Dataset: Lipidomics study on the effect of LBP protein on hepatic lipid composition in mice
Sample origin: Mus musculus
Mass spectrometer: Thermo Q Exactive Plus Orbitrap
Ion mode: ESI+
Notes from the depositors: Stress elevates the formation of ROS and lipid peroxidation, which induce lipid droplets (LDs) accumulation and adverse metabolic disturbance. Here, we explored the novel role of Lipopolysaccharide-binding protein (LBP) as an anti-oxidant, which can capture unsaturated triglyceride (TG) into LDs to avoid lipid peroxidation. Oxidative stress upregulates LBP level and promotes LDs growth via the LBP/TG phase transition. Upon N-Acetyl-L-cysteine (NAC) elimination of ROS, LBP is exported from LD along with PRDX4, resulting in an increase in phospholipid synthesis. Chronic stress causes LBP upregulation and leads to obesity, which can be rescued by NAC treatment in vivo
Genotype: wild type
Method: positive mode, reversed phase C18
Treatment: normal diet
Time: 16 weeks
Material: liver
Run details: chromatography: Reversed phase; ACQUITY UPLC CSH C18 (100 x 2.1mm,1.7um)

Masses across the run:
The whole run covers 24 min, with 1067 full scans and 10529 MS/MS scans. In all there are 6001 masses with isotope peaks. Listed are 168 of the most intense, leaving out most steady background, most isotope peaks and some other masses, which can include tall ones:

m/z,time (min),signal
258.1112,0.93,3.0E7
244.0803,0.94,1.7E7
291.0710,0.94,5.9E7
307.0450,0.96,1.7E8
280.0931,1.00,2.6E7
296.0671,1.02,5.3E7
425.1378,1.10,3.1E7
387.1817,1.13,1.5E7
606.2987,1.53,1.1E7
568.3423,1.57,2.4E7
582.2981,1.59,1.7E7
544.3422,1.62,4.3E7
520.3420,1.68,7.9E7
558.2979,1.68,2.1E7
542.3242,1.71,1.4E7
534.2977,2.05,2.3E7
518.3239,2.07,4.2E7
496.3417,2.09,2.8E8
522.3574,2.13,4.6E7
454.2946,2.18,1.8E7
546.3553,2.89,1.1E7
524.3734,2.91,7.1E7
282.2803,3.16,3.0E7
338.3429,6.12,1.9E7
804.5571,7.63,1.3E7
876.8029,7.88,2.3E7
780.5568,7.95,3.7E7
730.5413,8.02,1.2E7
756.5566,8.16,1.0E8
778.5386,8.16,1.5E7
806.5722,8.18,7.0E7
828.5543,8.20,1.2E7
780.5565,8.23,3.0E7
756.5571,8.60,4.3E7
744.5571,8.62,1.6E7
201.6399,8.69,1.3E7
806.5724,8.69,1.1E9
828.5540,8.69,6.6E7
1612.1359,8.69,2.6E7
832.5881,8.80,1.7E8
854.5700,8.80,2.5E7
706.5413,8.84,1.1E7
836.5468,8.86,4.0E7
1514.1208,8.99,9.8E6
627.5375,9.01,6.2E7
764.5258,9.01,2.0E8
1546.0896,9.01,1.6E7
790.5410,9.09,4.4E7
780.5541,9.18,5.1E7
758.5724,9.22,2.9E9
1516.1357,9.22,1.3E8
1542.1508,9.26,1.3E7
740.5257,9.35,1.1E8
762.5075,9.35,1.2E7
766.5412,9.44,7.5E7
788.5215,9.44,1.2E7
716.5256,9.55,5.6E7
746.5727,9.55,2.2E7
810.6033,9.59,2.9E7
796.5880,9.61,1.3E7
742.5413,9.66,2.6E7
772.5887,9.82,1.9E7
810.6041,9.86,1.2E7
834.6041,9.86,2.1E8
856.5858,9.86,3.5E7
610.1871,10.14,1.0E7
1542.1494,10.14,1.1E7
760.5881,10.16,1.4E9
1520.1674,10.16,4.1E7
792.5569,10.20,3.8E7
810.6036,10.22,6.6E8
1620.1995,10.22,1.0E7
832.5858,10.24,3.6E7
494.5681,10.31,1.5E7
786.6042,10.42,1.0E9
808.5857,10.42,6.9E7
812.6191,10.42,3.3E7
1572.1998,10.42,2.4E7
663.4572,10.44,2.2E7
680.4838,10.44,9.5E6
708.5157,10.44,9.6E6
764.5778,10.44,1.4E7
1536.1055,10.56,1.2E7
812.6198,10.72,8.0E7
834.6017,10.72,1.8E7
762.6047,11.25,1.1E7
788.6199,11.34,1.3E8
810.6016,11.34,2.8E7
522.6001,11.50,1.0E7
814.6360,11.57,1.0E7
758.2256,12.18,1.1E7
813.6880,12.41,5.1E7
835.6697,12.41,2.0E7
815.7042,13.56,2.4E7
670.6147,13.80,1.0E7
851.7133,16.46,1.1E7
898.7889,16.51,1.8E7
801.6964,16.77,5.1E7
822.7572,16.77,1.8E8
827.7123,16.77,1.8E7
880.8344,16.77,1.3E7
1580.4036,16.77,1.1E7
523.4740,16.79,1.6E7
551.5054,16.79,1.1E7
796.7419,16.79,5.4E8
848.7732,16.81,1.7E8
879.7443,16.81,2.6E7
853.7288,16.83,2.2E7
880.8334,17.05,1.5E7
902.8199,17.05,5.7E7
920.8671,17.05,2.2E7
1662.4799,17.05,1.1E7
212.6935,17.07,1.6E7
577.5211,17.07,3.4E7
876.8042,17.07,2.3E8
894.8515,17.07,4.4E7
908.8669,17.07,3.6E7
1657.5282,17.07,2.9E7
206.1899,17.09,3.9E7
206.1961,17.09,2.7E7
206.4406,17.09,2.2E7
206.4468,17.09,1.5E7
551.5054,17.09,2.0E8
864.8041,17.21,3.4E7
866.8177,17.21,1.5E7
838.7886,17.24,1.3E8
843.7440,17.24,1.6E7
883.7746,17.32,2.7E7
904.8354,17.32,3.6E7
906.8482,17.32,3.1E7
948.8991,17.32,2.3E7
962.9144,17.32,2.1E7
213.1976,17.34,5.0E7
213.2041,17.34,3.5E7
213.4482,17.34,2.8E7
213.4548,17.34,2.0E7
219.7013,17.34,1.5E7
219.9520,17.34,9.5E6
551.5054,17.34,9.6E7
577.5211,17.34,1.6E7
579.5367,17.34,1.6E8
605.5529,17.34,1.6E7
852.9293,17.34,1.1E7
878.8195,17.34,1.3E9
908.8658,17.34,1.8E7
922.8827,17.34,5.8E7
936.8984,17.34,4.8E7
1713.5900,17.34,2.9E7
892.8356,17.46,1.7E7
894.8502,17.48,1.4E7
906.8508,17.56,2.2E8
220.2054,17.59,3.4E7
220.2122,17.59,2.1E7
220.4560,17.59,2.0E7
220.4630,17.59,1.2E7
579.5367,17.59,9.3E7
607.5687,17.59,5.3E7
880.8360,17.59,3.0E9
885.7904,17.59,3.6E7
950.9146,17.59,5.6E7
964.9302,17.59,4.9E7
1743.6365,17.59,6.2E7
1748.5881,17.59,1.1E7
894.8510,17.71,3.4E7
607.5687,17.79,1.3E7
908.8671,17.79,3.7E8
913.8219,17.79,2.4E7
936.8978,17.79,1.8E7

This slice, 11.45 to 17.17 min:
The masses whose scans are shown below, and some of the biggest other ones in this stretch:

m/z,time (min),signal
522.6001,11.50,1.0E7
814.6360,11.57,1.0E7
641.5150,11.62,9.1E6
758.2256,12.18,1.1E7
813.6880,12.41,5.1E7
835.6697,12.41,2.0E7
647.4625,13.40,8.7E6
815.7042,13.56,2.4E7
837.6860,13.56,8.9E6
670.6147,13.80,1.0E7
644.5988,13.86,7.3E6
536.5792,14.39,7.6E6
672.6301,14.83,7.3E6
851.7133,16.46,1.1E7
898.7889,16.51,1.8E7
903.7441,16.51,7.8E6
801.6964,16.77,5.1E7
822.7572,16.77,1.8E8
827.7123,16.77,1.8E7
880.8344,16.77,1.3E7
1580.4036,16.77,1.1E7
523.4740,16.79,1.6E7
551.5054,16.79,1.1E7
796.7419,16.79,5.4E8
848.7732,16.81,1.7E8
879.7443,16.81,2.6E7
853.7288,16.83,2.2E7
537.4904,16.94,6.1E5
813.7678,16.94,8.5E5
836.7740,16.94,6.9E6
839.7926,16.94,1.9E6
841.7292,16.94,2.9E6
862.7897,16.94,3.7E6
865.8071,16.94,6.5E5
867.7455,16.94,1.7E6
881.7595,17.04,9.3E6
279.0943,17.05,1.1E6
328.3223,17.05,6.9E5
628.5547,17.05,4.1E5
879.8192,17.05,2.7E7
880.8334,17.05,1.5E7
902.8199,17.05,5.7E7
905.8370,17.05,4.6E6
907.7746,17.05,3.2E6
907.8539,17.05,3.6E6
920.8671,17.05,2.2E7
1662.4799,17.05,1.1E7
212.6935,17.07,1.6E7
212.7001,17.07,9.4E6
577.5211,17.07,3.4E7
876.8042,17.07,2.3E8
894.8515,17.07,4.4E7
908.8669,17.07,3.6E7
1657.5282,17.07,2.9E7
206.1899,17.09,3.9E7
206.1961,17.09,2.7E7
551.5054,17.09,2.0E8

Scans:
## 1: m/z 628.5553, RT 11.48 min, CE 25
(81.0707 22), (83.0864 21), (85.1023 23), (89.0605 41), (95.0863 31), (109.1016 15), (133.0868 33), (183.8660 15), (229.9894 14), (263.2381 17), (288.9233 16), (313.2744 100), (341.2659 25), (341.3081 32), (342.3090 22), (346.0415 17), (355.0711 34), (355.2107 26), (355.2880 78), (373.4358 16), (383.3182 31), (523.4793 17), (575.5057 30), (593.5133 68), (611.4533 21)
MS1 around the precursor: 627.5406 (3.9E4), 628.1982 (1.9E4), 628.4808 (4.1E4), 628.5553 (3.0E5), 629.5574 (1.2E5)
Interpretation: Best ion formula, uncertain: C37H74NO6+.

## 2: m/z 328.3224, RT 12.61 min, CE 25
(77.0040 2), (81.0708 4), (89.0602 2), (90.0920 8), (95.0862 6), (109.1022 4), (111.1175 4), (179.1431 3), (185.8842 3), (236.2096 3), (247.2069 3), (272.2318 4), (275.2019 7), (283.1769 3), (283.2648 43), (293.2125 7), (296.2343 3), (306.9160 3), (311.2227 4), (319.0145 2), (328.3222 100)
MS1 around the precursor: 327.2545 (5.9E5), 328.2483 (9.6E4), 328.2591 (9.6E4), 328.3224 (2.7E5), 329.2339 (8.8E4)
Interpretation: Composition C20H42NO2+; not identified further.
Assigned peaks: 328.3222: C20H42NO2+ precursor | 283.2648: C18H35O2+ loss of C2H7N | 111.1175: C8H15+ | 109.1022: C8H13+ | 95.0862: C7H11+ | 90.0920: C4H12NO+ | 81.0708: C6H9+
Possible structures for C20H41NO2 [M+H]+ (probability): 2-(dimethylamino)ethyl hexadecanoate, CCCCCCCCCCCCCCCC(=O)OCCN(C)C (25%) | 1-(dimethylamino)ethyl hexadecanoate, CCCCCCCCCCCCCCCC(=O)OC(C)N(C)C (7%) | N-ethyl-N-(2-hydroxyethyl)hexadecanamide, CCCCCCCCCCCCCCCC(=O)N(CC)CCO (6%) | not listed (62%)

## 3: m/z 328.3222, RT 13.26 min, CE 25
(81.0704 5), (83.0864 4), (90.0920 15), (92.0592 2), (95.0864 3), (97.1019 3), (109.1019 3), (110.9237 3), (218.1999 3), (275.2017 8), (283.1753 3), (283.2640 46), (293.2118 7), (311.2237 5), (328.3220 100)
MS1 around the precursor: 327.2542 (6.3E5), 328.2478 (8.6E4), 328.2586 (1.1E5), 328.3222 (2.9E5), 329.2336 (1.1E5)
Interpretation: Best ion formula, uncertain: C20H42NO2+. The call may need more than this one scan. The spectrum may be mixed.

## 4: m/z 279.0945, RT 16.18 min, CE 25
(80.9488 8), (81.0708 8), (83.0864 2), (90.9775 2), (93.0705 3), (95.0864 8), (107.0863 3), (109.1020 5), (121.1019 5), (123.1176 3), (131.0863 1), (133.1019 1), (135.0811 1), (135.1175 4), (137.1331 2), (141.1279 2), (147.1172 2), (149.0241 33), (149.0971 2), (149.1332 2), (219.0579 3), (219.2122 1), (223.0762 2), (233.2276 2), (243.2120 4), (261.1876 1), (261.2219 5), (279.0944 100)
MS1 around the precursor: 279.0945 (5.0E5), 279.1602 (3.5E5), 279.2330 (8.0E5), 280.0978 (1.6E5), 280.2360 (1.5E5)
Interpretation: Best ion formula, uncertain: C18H16OP+. A better scan would help confirm this. The spectrum may be mixed.

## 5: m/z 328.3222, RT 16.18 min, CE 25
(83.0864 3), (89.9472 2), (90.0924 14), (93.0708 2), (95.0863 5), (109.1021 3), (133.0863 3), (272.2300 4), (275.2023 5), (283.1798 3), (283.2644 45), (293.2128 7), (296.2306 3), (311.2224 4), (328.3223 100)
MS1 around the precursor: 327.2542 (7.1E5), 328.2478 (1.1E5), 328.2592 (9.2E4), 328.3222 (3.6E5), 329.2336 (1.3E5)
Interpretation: Composition C20H42NO2+; not identified further.

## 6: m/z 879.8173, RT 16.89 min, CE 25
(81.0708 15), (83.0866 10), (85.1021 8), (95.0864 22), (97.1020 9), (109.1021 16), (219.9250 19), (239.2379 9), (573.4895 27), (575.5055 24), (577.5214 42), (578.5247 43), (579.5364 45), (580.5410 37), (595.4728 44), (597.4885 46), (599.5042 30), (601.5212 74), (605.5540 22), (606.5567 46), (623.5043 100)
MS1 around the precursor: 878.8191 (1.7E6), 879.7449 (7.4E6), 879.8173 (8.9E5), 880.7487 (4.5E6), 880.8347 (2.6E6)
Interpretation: Composition C54H107N2O6+; not identified further. This ion alone may not settle the call. The spectrum may be mixed.

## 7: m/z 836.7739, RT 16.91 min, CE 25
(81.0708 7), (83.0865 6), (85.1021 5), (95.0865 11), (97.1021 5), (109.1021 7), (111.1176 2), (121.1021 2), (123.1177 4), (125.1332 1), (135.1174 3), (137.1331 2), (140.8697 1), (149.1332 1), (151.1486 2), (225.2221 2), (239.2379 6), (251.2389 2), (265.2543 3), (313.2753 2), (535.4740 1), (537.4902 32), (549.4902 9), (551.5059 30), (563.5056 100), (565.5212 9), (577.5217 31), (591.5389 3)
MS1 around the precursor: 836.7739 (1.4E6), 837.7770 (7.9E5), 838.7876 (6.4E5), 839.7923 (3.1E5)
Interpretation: [M+NH4]+ of TG 49:1, C52H98O6 (rule-based lipid annotation). Sum composition; the individual chains are not resolved.
Assigned peaks: 577.5217: C37H69O4+ | 123.1177: C9H15+ | 109.1021: C8H13+ | 97.1021: C7H13+ | 95.0865: C7H11+ | 85.1021: C6H13+ | 83.0865: C6H11+ | 81.0708: C6H9+

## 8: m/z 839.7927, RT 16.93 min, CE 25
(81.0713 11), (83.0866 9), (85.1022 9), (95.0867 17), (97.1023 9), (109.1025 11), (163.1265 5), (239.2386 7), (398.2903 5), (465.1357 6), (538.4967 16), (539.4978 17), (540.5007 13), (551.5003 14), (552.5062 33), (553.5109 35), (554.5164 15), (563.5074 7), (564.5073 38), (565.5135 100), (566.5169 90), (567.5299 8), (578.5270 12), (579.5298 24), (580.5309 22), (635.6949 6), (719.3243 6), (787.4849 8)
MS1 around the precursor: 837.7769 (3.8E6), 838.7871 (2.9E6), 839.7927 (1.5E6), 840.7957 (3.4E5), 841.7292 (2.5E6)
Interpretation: Composition C52H104NO6+; not identified further. What was isolated is the M+1 isotope of that ion.

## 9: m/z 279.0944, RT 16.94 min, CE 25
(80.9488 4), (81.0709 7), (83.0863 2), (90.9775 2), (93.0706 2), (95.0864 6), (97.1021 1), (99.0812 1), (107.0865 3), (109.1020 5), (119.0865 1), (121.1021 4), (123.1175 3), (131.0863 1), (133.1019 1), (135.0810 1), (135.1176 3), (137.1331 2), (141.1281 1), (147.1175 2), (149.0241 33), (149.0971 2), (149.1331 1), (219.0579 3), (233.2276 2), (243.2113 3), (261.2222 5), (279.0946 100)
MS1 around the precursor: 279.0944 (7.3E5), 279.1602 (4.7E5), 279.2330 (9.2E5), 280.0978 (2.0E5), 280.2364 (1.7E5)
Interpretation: Best ion formula, uncertain: C18H16OP+. The spectrum may be mixed.

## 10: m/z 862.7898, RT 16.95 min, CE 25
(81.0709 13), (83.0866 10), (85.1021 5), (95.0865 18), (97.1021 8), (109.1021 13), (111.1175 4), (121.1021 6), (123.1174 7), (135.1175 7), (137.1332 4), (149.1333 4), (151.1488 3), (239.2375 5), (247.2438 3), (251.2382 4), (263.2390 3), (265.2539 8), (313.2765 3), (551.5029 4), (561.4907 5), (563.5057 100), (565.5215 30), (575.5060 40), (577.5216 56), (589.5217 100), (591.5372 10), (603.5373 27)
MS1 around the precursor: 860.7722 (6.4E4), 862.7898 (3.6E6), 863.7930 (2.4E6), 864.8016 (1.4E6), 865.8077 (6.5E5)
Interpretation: Lipid: TG 51:2 (C54H100O6, [M+NH4]+). Sum composition; the individual chains are not resolved.
Assigned peaks: 561.4907: C36H65O4+ | 265.2539: C18H33O+ | 251.2382: C17H31O+ | 135.1175: C10H15+ | 123.1174: C9H15+ | 121.1021: C9H13+ | 111.1175: C8H15+ | 109.1021: C8H13+ | 97.1021: C7H13+ | 95.0865: C7H11+ | 85.1021: C6H13+ | 83.0866: C6H11+ | 81.0709: C6H9+

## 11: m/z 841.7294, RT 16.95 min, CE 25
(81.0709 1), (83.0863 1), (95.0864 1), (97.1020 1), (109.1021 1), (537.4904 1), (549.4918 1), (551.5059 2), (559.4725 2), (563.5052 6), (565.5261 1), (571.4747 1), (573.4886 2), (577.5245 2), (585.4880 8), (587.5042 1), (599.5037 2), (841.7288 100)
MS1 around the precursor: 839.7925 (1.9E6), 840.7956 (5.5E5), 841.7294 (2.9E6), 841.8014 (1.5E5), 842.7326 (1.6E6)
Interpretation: Elutes with scan 7, and the two masses fit one molecule, C52H98O6, as [M+NH4]+ there and [M+Na]+ here. That would make the ion C52H98NaO6+.
Assigned peaks: 841.7288: C52H98NaO6+ precursor | 587.5042: C36H68NaO4+ | 577.5245: C37H69O4+ | 573.4886: C35H66NaO4+ | 571.4747: C35H64NaO4+ | 563.5052: C34H68NaO4+ | 559.4725: C34H64NaO4+ | 551.5059: C33H68NaO4+ | 109.1021: C8H13+ | 97.1020: C7H13+ | 95.0864: C7H11+ | 83.0863: C6H11+ | 81.0709: C6H9+

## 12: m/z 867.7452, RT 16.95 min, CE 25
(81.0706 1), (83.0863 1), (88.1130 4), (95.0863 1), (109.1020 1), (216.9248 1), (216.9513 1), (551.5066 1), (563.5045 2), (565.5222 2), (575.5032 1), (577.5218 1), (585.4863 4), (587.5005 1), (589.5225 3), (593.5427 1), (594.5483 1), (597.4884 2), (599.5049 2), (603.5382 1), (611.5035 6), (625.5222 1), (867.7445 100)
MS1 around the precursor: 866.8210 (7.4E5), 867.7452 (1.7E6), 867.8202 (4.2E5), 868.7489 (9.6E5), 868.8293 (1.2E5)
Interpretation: Comes out with scan 10, and the two masses fit one molecule, C54H100O6, as [M+NH4]+ there and [M+Na]+ here. That would make the ion C54H100NaO6+.

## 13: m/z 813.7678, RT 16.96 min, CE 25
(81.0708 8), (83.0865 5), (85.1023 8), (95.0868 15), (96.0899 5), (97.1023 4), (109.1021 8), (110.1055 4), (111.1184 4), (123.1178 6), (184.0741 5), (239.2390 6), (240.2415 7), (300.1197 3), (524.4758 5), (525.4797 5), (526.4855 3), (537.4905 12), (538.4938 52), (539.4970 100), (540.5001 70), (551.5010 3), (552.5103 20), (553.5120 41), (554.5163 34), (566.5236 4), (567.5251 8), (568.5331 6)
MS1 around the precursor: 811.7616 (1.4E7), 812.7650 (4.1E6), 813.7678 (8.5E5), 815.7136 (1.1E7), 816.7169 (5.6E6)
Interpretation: Composition C49H101N2O6+; not identified further. This ion alone may not settle the call.

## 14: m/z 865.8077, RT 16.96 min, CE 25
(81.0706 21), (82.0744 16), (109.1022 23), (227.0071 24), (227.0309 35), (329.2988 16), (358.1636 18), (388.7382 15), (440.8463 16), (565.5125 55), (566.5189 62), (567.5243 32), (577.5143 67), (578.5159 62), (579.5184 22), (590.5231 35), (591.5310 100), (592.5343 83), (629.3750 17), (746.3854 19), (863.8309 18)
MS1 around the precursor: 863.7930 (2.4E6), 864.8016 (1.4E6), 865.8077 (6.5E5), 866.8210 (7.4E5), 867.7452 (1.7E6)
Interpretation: Composition C54H106NO6+; not identified further. What was isolated is the M+1 isotope of that ion.

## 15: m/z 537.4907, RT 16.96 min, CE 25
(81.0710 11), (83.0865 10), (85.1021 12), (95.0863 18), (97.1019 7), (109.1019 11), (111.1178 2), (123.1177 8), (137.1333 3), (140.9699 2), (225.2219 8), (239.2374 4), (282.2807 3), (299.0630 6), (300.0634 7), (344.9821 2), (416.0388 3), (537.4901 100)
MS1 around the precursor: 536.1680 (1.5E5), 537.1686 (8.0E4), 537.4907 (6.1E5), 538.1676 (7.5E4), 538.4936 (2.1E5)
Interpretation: Small ions: 137.1333 C10H17+, 123.1177 C9H15+, 111.1178 C8H15+, 109.1019 C8H13+, 97.1019 C7H13+, 95.0863 C7H11+, 85.1021 C6H13+, 83.0865 C6H11+, 81.0710 C6H9+. Formula: undetermined. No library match.

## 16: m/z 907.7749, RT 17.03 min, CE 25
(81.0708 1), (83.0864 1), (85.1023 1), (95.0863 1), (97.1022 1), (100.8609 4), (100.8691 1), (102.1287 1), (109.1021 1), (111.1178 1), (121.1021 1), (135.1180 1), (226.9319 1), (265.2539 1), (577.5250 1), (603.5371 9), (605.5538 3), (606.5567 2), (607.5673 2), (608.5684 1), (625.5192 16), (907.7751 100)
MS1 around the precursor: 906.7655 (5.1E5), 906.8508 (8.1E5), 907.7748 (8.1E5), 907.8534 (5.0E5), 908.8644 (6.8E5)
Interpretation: Composition C57H104NaO6+; not identified further.

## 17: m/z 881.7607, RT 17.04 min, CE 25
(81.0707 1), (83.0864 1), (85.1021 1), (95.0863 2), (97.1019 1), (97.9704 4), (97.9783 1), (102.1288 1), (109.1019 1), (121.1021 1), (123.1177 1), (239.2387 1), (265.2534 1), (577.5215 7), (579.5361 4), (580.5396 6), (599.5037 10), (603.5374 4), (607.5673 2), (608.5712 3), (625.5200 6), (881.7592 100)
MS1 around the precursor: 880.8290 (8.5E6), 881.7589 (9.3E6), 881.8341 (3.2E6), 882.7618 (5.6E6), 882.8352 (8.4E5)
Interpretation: Composition C55H102NaO6+; not identified further.
Assigned peaks: 881.7592: C55H102NaO6+ precursor | 625.5200: C39H70NaO4+ | 607.5673: C37H76NaO4+ | 603.5374: C37H72NaO4+ | 579.5361: C35H72NaO4+ | 577.5215: C35H70NaO4+ | 239.2387: C16H31O+ | 123.1177: C9H15+ | 121.1021: C9H13+ | 109.1019: C8H13+ | 97.1019: C7H13+ | 95.0863: C7H11+ | 85.1021: C6H13+ | 83.0864: C6H11+ | 81.0707: C6H9+

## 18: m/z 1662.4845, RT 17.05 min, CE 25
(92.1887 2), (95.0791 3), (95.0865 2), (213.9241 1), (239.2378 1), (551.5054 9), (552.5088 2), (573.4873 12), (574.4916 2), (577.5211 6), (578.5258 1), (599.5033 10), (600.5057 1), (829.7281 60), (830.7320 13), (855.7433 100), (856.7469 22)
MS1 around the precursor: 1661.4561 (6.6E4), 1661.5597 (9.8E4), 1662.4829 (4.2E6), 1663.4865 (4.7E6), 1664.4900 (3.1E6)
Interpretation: Best ion formula, uncertain: C106H197O12+. This ion alone may not settle the call. Some main peaks are unassigned, so the spectrum may be mixed.

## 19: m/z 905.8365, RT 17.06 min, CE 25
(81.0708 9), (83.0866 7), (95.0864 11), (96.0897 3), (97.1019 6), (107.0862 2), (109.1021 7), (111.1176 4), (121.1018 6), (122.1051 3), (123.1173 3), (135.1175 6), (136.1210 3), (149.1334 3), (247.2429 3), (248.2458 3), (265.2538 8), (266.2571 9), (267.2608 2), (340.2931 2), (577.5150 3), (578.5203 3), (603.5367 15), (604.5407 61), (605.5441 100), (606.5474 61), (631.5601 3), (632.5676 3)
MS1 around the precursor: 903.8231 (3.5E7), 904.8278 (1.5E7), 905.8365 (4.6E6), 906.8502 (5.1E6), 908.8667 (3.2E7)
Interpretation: Composition C57H110NO6+; not identified further. What was isolated is the M+1 isotope of that ion.

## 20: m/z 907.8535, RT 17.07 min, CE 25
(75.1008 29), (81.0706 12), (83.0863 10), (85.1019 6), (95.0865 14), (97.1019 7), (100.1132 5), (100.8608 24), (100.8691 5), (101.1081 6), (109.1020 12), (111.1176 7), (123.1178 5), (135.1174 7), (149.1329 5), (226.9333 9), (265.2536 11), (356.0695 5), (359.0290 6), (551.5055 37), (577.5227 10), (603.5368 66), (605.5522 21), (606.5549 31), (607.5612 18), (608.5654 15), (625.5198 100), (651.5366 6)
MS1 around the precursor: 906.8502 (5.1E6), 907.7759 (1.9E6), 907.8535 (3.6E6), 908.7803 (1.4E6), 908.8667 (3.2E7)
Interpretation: Best ion formula, uncertain: C57H112NO6+. What was isolated is the M+1 isotope of that ion.

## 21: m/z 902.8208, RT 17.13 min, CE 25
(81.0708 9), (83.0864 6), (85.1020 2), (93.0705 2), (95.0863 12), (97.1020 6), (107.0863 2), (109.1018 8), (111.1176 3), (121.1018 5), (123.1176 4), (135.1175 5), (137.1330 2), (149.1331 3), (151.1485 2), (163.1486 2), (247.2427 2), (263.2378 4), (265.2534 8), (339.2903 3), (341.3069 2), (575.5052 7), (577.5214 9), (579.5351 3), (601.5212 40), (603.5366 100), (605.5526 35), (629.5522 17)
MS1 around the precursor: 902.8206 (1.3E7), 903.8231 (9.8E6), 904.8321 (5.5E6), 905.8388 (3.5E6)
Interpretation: triacylglycerol; TG 54:3; C57H104O6; [M+NH4]+. Only the total of carbons and double bonds is known.
Assigned peaks: 135.1175: C10H15+ | 123.1176: C9H15+ | 121.1018: C9H13+ | 109.1018: C8H13+ | 97.1020: C7H13+ | 95.0863: C7H11+ | 83.0864: C6H11+ | 81.0708: C6H9+

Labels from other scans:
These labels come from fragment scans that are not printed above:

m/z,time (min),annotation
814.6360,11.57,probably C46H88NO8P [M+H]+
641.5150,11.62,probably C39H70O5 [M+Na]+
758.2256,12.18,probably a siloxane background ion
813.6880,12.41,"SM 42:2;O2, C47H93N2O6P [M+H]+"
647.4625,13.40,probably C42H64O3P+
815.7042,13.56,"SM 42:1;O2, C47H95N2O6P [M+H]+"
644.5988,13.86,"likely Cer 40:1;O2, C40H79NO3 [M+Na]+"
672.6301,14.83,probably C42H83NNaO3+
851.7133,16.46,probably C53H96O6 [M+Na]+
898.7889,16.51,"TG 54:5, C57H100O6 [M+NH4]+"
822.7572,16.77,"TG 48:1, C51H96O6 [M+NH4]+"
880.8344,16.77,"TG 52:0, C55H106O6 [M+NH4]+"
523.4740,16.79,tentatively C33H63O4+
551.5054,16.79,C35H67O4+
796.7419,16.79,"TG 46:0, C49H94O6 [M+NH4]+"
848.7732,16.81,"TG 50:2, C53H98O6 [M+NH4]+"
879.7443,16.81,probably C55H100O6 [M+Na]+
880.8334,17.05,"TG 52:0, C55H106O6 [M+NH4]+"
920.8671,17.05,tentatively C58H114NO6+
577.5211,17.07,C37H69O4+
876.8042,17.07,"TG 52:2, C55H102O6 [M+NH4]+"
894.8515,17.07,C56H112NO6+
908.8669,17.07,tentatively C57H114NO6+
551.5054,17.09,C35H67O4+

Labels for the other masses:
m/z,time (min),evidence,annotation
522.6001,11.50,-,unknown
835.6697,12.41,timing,probably [M+Na]+ of the molecule that gives 813.6880 (SM 42:2;O2)
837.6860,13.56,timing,probably [M+Na]+ of the molecule that gives 815.7042 (SM 42:1;O2)
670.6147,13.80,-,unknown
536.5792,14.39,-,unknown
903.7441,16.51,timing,probably [M+Na]+ of the molecule that gives 898.7889 (TG 54:5)
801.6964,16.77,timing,probably [M+Na]+ of the molecule that gives 796.7419 (TG 46:0)
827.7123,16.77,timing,probably [M+Na]+ of the molecule that gives 822.7572 (TG 48:1)
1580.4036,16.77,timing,probably [2M+Na]+ of the molecule that gives 796.7419 (TG 46:0)
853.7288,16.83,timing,probably [M+Na]+ of the molecule that gives 848.7732 (TG 50:2)
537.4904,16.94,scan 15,unknown
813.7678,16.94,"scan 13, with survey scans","probably an isotope peak of 810.7583, and not the ion that its scan alone suggests"
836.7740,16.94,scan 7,"TG 49:1, C52H98O6 [M+NH4]+"
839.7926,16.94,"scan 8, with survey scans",probably an isotope peak of 838.7876
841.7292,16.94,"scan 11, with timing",probably [M+Na]+ of the molecule that gives 836.7740 (TG 49:1)
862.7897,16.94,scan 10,"TG 51:2, C54H100O6 [M+NH4]+"
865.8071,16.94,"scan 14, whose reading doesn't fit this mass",unknown
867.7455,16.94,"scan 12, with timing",probably [M+Na]+ of the molecule that gives 862.7897 (TG 51:2)
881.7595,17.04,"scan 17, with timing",probably [M+Na]+ of the molecule that gives 876.8042 (TG 52:2)
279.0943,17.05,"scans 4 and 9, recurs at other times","tentatively C18H16OP+ (the spectrum may be mixed) (perhaps background, or a peak's tail)"
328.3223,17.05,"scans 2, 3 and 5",C20H42NO2+
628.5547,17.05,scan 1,tentatively C37H74NO6+
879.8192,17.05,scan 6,probably C54H107N2O6+ (the spectrum may be mixed)
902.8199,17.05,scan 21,"TG 54:3, C57H104O6 [M+NH4]+"
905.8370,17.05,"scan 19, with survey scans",probably an isotope peak of 902.8199
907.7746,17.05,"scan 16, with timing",probably [M+Na]+ of the molecule that gives 902.8199 (TG 54:3)
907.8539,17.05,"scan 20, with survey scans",probably an isotope peak of 906.8499
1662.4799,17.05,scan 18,tentatively C106H197O12+ (the spectrum may be mixed)
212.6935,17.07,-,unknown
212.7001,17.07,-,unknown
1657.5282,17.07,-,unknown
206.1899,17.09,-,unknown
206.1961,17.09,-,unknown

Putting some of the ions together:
- At 12.41 min, 2 masses probably come from one molecule, SM 42:2;O2 (C47H93N2O6P): 813.6880 [M+H]+ and 835.6697 [M+Na]+.
- At 13.56 min, 2 masses probably come from one molecule, SM 42:1;O2 (C47H95N2O6P): 815.7042 [M+H]+ and 837.6860 [M+Na]+.
- At 16.51 min, 2 masses probably come from one molecule, TG 54:5 (C57H100O6): 898.7889 [M+NH4]+ and 903.7441 [M+Na]+.
- At 16.77 min, 2 masses probably come from one molecule, TG 48:1 (C51H96O6): 822.7572 [M+NH4]+ and 827.7123 [M+Na]+.
- At 16.79 min, 3 masses probably come from one molecule, TG 46:0 (C49H94O6): 796.7419 [M+NH4]+, 801.6964 [M+Na]+ and 1580.4036 [2M+Na]+.
- At 16.81 min, 2 masses probably come from one molecule, TG 50:2 (C53H98O6): 848.7732 [M+NH4]+ and 853.7288 [M+Na]+.
- At 16.94 min, 2 masses probably come from one molecule, TG 49:1 (C52H98O6): 836.7740 [M+NH4]+ and 841.7292 [M+Na]+.
- At 16.94 min, 2 masses probably come from one molecule, TG 51:2 (C54H100O6): 862.7897 [M+NH4]+ and 867.7455 [M+Na]+.
- At 17.05 min, 2 masses probably come from one molecule, TG 54:3 (C57H104O6): 902.8199 [M+NH4]+ and 907.7746 [M+Na]+.
- At 17.07 min, 2 masses probably come from one molecule, TG 52:2 (C55H102O6): 876.8042 [M+NH4]+ and 881.7595 [M+Na]+.